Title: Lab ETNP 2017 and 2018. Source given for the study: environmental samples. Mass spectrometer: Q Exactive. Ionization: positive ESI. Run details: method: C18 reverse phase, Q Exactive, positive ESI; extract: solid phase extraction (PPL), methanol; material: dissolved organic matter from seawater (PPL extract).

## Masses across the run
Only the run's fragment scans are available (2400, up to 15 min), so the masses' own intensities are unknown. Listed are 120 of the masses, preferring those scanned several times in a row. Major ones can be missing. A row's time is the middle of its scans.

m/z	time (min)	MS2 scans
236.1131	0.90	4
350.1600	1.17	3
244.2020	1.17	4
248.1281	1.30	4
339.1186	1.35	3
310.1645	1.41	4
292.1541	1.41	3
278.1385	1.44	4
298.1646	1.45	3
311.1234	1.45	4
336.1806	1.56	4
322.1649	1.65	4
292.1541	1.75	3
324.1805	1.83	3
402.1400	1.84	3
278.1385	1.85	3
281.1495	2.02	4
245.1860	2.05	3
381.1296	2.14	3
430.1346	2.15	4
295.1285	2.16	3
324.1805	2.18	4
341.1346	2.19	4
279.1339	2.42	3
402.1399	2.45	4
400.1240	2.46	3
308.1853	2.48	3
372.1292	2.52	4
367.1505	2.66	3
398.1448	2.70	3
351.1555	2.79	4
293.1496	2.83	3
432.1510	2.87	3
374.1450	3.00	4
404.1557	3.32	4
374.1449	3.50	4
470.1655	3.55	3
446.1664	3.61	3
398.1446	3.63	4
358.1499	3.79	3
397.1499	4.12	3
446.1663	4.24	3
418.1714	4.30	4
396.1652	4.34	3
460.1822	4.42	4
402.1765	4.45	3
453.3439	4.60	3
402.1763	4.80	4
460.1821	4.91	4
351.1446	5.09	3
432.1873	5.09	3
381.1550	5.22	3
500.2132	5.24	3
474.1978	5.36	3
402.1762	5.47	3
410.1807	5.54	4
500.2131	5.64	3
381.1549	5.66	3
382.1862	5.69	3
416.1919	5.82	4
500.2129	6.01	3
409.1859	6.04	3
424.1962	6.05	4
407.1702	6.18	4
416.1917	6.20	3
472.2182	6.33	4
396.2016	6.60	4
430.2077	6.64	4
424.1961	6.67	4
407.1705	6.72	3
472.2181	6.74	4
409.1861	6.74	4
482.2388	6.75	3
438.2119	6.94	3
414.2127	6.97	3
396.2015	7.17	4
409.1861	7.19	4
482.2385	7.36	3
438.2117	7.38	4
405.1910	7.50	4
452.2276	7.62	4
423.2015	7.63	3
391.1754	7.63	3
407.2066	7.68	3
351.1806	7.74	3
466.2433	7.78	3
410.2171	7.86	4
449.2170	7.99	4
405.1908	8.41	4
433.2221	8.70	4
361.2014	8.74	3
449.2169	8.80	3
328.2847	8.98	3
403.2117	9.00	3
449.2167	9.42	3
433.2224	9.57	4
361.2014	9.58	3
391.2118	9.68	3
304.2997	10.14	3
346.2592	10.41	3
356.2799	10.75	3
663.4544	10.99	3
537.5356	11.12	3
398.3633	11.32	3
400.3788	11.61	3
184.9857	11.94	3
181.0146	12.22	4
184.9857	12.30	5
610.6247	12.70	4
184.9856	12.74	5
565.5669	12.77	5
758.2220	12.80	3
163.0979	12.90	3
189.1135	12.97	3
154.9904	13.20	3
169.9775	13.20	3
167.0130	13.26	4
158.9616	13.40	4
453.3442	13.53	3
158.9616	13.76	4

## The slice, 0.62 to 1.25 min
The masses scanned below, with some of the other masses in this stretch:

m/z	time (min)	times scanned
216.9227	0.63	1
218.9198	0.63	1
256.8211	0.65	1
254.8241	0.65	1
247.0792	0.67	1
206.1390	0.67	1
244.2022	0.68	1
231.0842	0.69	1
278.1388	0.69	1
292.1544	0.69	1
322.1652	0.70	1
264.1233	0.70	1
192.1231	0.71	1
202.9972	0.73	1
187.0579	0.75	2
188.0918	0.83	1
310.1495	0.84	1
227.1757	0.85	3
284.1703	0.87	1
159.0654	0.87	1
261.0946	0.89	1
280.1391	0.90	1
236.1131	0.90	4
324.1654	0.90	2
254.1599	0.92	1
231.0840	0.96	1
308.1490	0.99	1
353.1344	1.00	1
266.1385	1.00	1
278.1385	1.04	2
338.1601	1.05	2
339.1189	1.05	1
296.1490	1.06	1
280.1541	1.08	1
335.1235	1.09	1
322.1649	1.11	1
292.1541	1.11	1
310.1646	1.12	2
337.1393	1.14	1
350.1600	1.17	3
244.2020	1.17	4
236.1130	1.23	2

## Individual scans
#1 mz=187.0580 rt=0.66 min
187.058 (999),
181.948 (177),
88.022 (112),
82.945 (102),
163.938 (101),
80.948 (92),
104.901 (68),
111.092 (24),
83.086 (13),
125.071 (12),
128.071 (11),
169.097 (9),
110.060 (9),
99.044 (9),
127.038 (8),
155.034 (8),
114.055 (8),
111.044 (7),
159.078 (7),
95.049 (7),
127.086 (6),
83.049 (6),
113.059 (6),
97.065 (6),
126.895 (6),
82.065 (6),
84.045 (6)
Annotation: Ion formula probably C6H12NaO5+. This scan alone may not settle the call.

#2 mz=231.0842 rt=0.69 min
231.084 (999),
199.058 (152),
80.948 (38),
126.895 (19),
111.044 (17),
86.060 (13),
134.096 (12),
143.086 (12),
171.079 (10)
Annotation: Ion formula probably C8H16NaO6+.
Peaks:
- 111.044 = C6H7O2+
- 199.058 = C7H12NaO5+ (CH4O lost)
- 231.084 = C8H16NaO6+ precursor

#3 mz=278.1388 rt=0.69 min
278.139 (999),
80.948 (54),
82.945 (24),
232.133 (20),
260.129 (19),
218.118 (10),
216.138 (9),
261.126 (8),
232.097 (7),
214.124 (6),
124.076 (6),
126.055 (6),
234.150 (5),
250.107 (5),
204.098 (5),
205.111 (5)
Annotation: Composition C15H20NO4+; not identified further. This scan alone may not settle the call.

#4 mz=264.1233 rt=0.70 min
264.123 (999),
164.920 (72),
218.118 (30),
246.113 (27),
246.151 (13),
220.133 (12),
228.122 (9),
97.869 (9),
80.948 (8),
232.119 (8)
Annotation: Ion formula probably C14H18NO4+. The call may need more than this one scan.

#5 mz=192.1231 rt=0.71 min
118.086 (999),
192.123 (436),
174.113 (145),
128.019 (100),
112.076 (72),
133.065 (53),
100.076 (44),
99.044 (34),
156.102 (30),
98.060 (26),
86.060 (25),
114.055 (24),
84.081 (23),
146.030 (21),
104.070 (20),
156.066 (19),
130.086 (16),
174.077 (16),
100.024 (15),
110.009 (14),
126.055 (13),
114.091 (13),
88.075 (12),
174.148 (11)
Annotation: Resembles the [M+H]+ spectrum of Bicine (O=C(O)CN(CCO)CCO, m/z 164.0917); the precursor differs by +C2H4. 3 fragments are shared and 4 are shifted. Likely C8H17NO4, observed as [M+H]+. The formula is firmer than the structure.
Peaks:
- 84.081 = C5H10N+ (C3H8O4 lost)
- 88.075 = C4H10NO+ (C4H8O3 lost)
- 100.076 = C5H10NO+ (C3H8O3 lost)
- 118.086 = C5H12NO2+ (C3H6O2 lost)
- 130.086 = C6H12NO2+ (C2H6O2 lost)
- 156.102 = C8H14NO2+ (2 H2O lost)
- 174.113 = C8H16NO3+ (H2O lost)
- 192.123 = C8H18NO4+ precursor

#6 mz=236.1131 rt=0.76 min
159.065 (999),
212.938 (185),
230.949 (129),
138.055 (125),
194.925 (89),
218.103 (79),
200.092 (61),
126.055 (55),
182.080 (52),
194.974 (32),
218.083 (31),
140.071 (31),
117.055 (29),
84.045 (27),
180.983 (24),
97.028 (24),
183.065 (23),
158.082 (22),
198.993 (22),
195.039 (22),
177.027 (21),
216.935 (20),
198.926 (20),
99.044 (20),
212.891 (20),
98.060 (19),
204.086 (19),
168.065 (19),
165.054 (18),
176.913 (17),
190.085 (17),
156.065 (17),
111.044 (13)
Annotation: [M+NH4]+ of C9H14O6; a weak lead is triacetin, CC(=O)OCC(COC(C)=O)OC(C)=O or something close to it.
Peaks:
- 159.065 = C7H11O4+ (C2H7NO2 lost)
- 200.092 = C9H14NO4+ (2 H2O lost)
- 218.103 = C9H16NO5+ (H2O lost)
Ranked candidates for C9H14O6 [M+NH4]+:
- triacetin, CC(=O)OCC(COC(C)=O)OC(C)=O (43%)
- dimethyl 3-acetyloxypentanedioate, COC(=O)CC(CC(=O)OC)OC(C)=O (6%)
- none of these (51%)

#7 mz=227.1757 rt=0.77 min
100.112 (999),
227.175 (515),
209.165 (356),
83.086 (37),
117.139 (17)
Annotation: C12H23N2O2+; most likely C12H22N2O2 as [M+H]+. No structure assigned.
Peaks:
- 100.112 = C6H14N+ (C6H9NO2 lost)
- 209.165 = C12H21N2O+ (H2O lost)
- 227.175 = C12H23N2O2+ precursor
Ranked candidates for C12H22N2O2 [M+H]+:
- 1,8-diazacyclotetradecane-2,7-dione, O=C1CCCCC(=O)NCCCCCCN1 (58%)
- none of these (42%)

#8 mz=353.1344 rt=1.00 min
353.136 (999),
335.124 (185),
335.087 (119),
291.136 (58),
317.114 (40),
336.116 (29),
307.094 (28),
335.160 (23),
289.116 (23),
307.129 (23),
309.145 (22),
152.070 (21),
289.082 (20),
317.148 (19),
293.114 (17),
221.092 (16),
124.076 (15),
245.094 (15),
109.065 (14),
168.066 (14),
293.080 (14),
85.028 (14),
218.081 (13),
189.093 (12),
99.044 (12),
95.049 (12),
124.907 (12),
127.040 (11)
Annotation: Ion formula probably C16H21N2O7+. This scan alone may not settle the call.
Peaks:
- 85.028 = C4H5O2+
- 95.049 = C6H7O+
- 99.044 = C5H7O2+
- 109.065 = C7H9O+
- 124.076 = C7H10NO+
- 127.040 = C6H7O3+
- 152.070 = C8H10NO2+
- 168.066 = C8H10NO3+ (C8H11NO4 lost)
- 218.081 = C12H12NO3+ (C4H9NO4 lost)
- 221.092 = C11H13N2O3+ (C5H8O4 lost)
- 289.082 = C14H13N2O5+
- 289.116 = C12H19NO7+•
- 293.114 = C14H17N2O5+ (C2H4O2 lost)
- 307.094 = C14H15N2O6+ (C2H6O lost)
- 307.129 = C15H19N2O5+ (CH2O2 lost)
- 309.145 = C15H21N2O5+ (CO2 lost)
- 317.114 = C16H17N2O5+ (2 H2O lost)
- 335.124 = C16H19N2O6+ (H2O lost)
- 353.136 = C16H21N2O7+ precursor

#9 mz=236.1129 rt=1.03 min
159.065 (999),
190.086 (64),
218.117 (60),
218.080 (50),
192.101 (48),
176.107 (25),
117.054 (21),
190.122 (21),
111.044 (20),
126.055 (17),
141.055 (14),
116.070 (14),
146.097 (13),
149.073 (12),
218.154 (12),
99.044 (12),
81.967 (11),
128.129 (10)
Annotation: [M+NH4]+ of C9H14O6; best candidate, uncertain: triacetin, CC(=O)OCC(COC(C)=O)OC(C)=O.
Peaks:
- 159.065 = C7H11O4+ (C2H7NO2 lost)
Ranked candidates for C9H14O6 [M+NH4]+:
- triacetin, CC(=O)OCC(COC(C)=O)OC(C)=O (63%)
- 1,1-diacetyloxypropan-2-yl acetate, CC(=O)OC(C)C(OC(C)=O)OC(C)=O (4%)
- none of these (33%)

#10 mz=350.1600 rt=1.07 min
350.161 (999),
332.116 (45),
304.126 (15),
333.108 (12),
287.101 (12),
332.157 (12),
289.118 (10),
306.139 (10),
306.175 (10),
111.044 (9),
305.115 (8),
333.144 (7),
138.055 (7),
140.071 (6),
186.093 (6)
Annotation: Ion formula probably C18H24NO6+. This ion alone may not settle the call.

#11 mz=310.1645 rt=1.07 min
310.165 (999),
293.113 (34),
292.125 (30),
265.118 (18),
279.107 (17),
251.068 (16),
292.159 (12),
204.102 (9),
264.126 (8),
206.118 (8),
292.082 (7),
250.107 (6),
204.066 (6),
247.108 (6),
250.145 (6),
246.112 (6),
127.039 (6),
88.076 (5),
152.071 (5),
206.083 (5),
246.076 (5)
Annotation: Ion formula probably C16H24NO5+. This ion alone may not settle the call.

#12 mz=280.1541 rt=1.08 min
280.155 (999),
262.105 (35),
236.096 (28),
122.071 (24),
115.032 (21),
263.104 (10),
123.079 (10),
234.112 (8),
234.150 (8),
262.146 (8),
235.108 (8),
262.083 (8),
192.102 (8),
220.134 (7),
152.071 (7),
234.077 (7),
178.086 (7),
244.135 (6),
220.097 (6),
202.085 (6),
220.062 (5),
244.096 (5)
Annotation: Ion formula probably C15H22NO4+. This scan alone may not settle the call.

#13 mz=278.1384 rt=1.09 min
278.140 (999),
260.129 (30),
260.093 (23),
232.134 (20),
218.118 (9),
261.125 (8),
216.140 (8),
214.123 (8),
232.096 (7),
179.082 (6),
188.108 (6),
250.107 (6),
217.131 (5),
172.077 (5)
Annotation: C15H20NO4+; most likely C15H19NO4 as [M+H]+. No structure assigned.
Peaks:
- 172.077 = C11H10NO+ (C4H10O3 lost)
- 214.123 = C14H16NO+ (CH2O2 + H2O lost)
- 218.118 = C13H16NO2+ (C2H4O2 lost)
- 232.096 = C13H14NO3+ (C2H6O lost)
- 232.134 = C14H18NO2+ (CH2O2 lost)
- 250.107 = C13H16NO4+ (C2H4 lost)
- 260.129 = C15H18NO3+ (H2O lost)
- 278.140 = C15H20NO4+ precursor

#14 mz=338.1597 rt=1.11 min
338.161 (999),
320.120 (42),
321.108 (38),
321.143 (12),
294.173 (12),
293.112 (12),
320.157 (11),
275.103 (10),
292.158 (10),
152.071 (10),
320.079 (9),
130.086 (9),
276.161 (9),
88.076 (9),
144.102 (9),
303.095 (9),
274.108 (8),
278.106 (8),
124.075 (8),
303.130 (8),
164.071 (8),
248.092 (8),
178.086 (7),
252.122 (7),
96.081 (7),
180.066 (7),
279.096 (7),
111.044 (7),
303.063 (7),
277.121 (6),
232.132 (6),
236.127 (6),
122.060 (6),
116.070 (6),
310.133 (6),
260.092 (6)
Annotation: Composition C17H24NO6+; not identified further. This scan alone may not settle the call.

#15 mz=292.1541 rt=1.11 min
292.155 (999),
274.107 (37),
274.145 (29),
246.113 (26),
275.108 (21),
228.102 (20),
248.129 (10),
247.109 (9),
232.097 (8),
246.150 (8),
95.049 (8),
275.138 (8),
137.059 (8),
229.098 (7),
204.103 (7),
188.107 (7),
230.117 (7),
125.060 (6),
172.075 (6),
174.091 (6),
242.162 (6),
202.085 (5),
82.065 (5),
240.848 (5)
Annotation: Composition C16H22NO4+; not identified further.
Peaks:
- 82.065 = C5H8N+
- 95.049 = C6H7O+ (C10H15NO3 lost)
- 125.060 = C7H9O2+ (C9H13NO2 lost)
- 137.059 = C8H9O2+ (C8H13NO2 lost)
- 172.075 = C11H10NO+ (C5H12O3 lost)
- 174.091 = C11H12NO+ (C5H10O3 lost)
- 188.107 = C12H14NO+ (C4H8O3 lost)
- 202.085 = C12H12NO2+ (C4H10O2 lost)
- 204.103 = C12H14NO2+ (C4H8O2 lost)
- 228.102 = C14H14NO2+
- 230.117 = C14H16NO2+ (C2H6O2 lost)
- 232.097 = C13H14NO3+ (C3H8O lost)
- 246.113 = C14H16NO3+ (C2H6O lost)
- 246.150 = C15H20NO2+ (CH2O2 lost)
- 248.129 = C14H18NO3+ (C2H4O lost)
- 274.145 = C16H20NO3+ (H2O lost)
- 292.155 = C16H22NO4+ precursor

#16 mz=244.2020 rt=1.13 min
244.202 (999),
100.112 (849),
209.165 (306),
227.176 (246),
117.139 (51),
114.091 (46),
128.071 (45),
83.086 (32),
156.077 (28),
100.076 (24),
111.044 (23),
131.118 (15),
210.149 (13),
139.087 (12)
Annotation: [M+H]+ of C12H25N3O2; best candidate, uncertain: N'-(6-aminohexyl)hexanediamide, NCCCCCCNC(=O)CCCCC(N)=O.
Peaks:
- 100.112 = C6H14N+ (C6H12N2O2 lost)
- 114.091 = C6H12NO+ (C6H14N2O lost)
- 117.139 = C6H17N2+ (C6H9NO2 lost)
- 128.071 = C6H10NO2+ (C6H16N2 lost)
- 209.165 = C12H21N2O+ (H2O + NH3 lost)
- 227.176 = C12H23N2O2+ (NH3 lost)
- 244.202 = C12H26N3O2+ precursor
Ranked candidates for C12H25N3O2 [M+H]+:
- N'-(6-aminohexyl)hexanediamide, NCCCCCCNC(=O)CCCCC(N)=O (52%)
- none of these (48%)

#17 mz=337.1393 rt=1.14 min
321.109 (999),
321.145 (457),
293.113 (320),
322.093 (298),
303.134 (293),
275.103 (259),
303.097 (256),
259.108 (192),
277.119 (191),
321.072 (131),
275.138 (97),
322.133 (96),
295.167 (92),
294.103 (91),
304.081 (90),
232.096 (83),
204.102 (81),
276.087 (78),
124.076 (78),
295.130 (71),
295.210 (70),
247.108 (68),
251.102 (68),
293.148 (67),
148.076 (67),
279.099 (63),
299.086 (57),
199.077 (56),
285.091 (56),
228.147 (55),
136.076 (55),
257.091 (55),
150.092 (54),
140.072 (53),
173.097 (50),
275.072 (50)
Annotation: Ion formula probably C16H21N2O6+. This scan alone may not settle the call.
Peaks:
- 124.076 = C7H10NO+
- 136.076 = C8H10NO+
- 148.076 = C9H10NO+ (C7H11NO5 lost)
- 150.092 = C9H12NO+ (C7H9NO5 lost)
- 204.102 = C12H14NO2+ (C4H7NO4 lost)
- 232.096 = C13H14NO3+ (C3H7NO3 lost)
- 247.108 = C13H15N2O3+ (C3H6O3 lost)
- 251.102 = C12H15N2O4+ (C4H6O2 lost)
- 259.108 = C14H15N2O3+ (C2H6O3 lost)
- 275.103 = C14H15N2O4+ (C2H6O2 lost)
- 275.138 = C15H19N2O3+ (CH2O3 lost)
- 276.087 = C14H14NO5+ (C2H7NO lost)
- 277.119 = C14H17N2O4+ (C2H4O2 lost)
- 279.099 = C13H15N2O5+ (C3H6O lost)
- 293.113 = C14H17N2O5+ (C2H4O lost)
- 295.130 = C14H19N2O5+ (C2H2O lost)
- 303.097 = C15H15N2O5+
- 321.109 = C15H17N2O6+ (CH4 lost)

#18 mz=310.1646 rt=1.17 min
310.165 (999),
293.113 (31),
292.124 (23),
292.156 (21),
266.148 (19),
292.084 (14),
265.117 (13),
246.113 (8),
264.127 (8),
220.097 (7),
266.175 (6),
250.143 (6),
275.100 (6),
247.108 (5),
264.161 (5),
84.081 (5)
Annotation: Ion formula probably C16H24NO5+. This ion alone may not settle the call.

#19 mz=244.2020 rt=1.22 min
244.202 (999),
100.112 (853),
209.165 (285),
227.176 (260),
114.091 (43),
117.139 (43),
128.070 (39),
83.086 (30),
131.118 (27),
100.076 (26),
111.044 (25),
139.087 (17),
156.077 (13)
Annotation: [M+H]+ of C12H25N3O2; best candidate, uncertain: N'-(6-aminohexyl)hexanediamide, NCCCCCCNC(=O)CCCCC(N)=O.
Peaks:
- 100.112 = C6H14N+ (C6H12N2O2 lost)
- 114.091 = C6H12NO+ (C6H14N2O lost)
- 117.139 = C6H17N2+ (C6H9NO2 lost)
- 128.070 = C6H10NO2+ (C6H16N2 lost)
- 209.165 = C12H21N2O+ (H2O + NH3 lost)
- 227.176 = C12H23N2O2+ (NH3 lost)
- 244.202 = C12H26N3O2+ precursor
Ranked candidates for C12H25N3O2 [M+H]+:
- N'-(6-aminohexyl)hexanediamide, NCCCCCCNC(=O)CCCCC(N)=O (52%)
- none of these (48%)

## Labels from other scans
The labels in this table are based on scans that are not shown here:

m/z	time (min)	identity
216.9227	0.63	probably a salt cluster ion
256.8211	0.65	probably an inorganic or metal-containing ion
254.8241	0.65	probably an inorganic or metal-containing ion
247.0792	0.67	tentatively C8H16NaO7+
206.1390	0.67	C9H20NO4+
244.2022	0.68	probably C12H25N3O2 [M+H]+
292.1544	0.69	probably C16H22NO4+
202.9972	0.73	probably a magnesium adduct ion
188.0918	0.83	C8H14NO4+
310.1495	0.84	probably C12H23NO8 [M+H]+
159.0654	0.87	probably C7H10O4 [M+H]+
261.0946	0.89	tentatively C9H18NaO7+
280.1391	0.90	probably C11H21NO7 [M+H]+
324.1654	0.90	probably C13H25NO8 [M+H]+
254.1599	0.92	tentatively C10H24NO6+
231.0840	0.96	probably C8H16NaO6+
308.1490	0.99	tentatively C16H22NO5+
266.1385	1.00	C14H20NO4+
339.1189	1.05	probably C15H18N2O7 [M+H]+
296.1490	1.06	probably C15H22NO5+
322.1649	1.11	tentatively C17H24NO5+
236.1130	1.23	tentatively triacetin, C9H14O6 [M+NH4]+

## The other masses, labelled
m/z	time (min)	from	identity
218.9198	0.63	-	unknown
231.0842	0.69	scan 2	tentatively C8H16NaO6+
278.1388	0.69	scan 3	probably C15H20NO4+
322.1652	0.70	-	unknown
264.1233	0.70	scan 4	tentatively C14H18NO4+
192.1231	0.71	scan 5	probably C8H17NO4 [M+H]+
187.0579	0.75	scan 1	tentatively C6H12NaO5+
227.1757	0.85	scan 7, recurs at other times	probably C12H22N2O2 [M+H]+ (perhaps background, or a peak's tail)
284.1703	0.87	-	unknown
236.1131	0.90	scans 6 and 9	tentatively triacetin or an isomer, C9H14O6 [M+NH4]+
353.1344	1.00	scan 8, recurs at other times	tentatively C16H21N2O7+ (perhaps background, or a peak's tail)
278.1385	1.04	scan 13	probably C15H19NO4 [M+H]+
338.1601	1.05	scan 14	probably C17H24NO6+
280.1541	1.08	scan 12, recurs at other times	tentatively C15H22NO4+ (perhaps background, or a peak's tail)
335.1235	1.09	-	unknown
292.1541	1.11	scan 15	C16H22NO4+
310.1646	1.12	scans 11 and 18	tentatively C16H24NO5+
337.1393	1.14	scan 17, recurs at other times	tentatively C16H21N2O6+ (perhaps background, or a peak's tail)
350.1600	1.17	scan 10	tentatively C18H24NO6+
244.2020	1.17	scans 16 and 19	tentatively N'-(6-aminohexyl)hexanediamide, C12H25N3O2 [M+H]+, usually a lab contaminant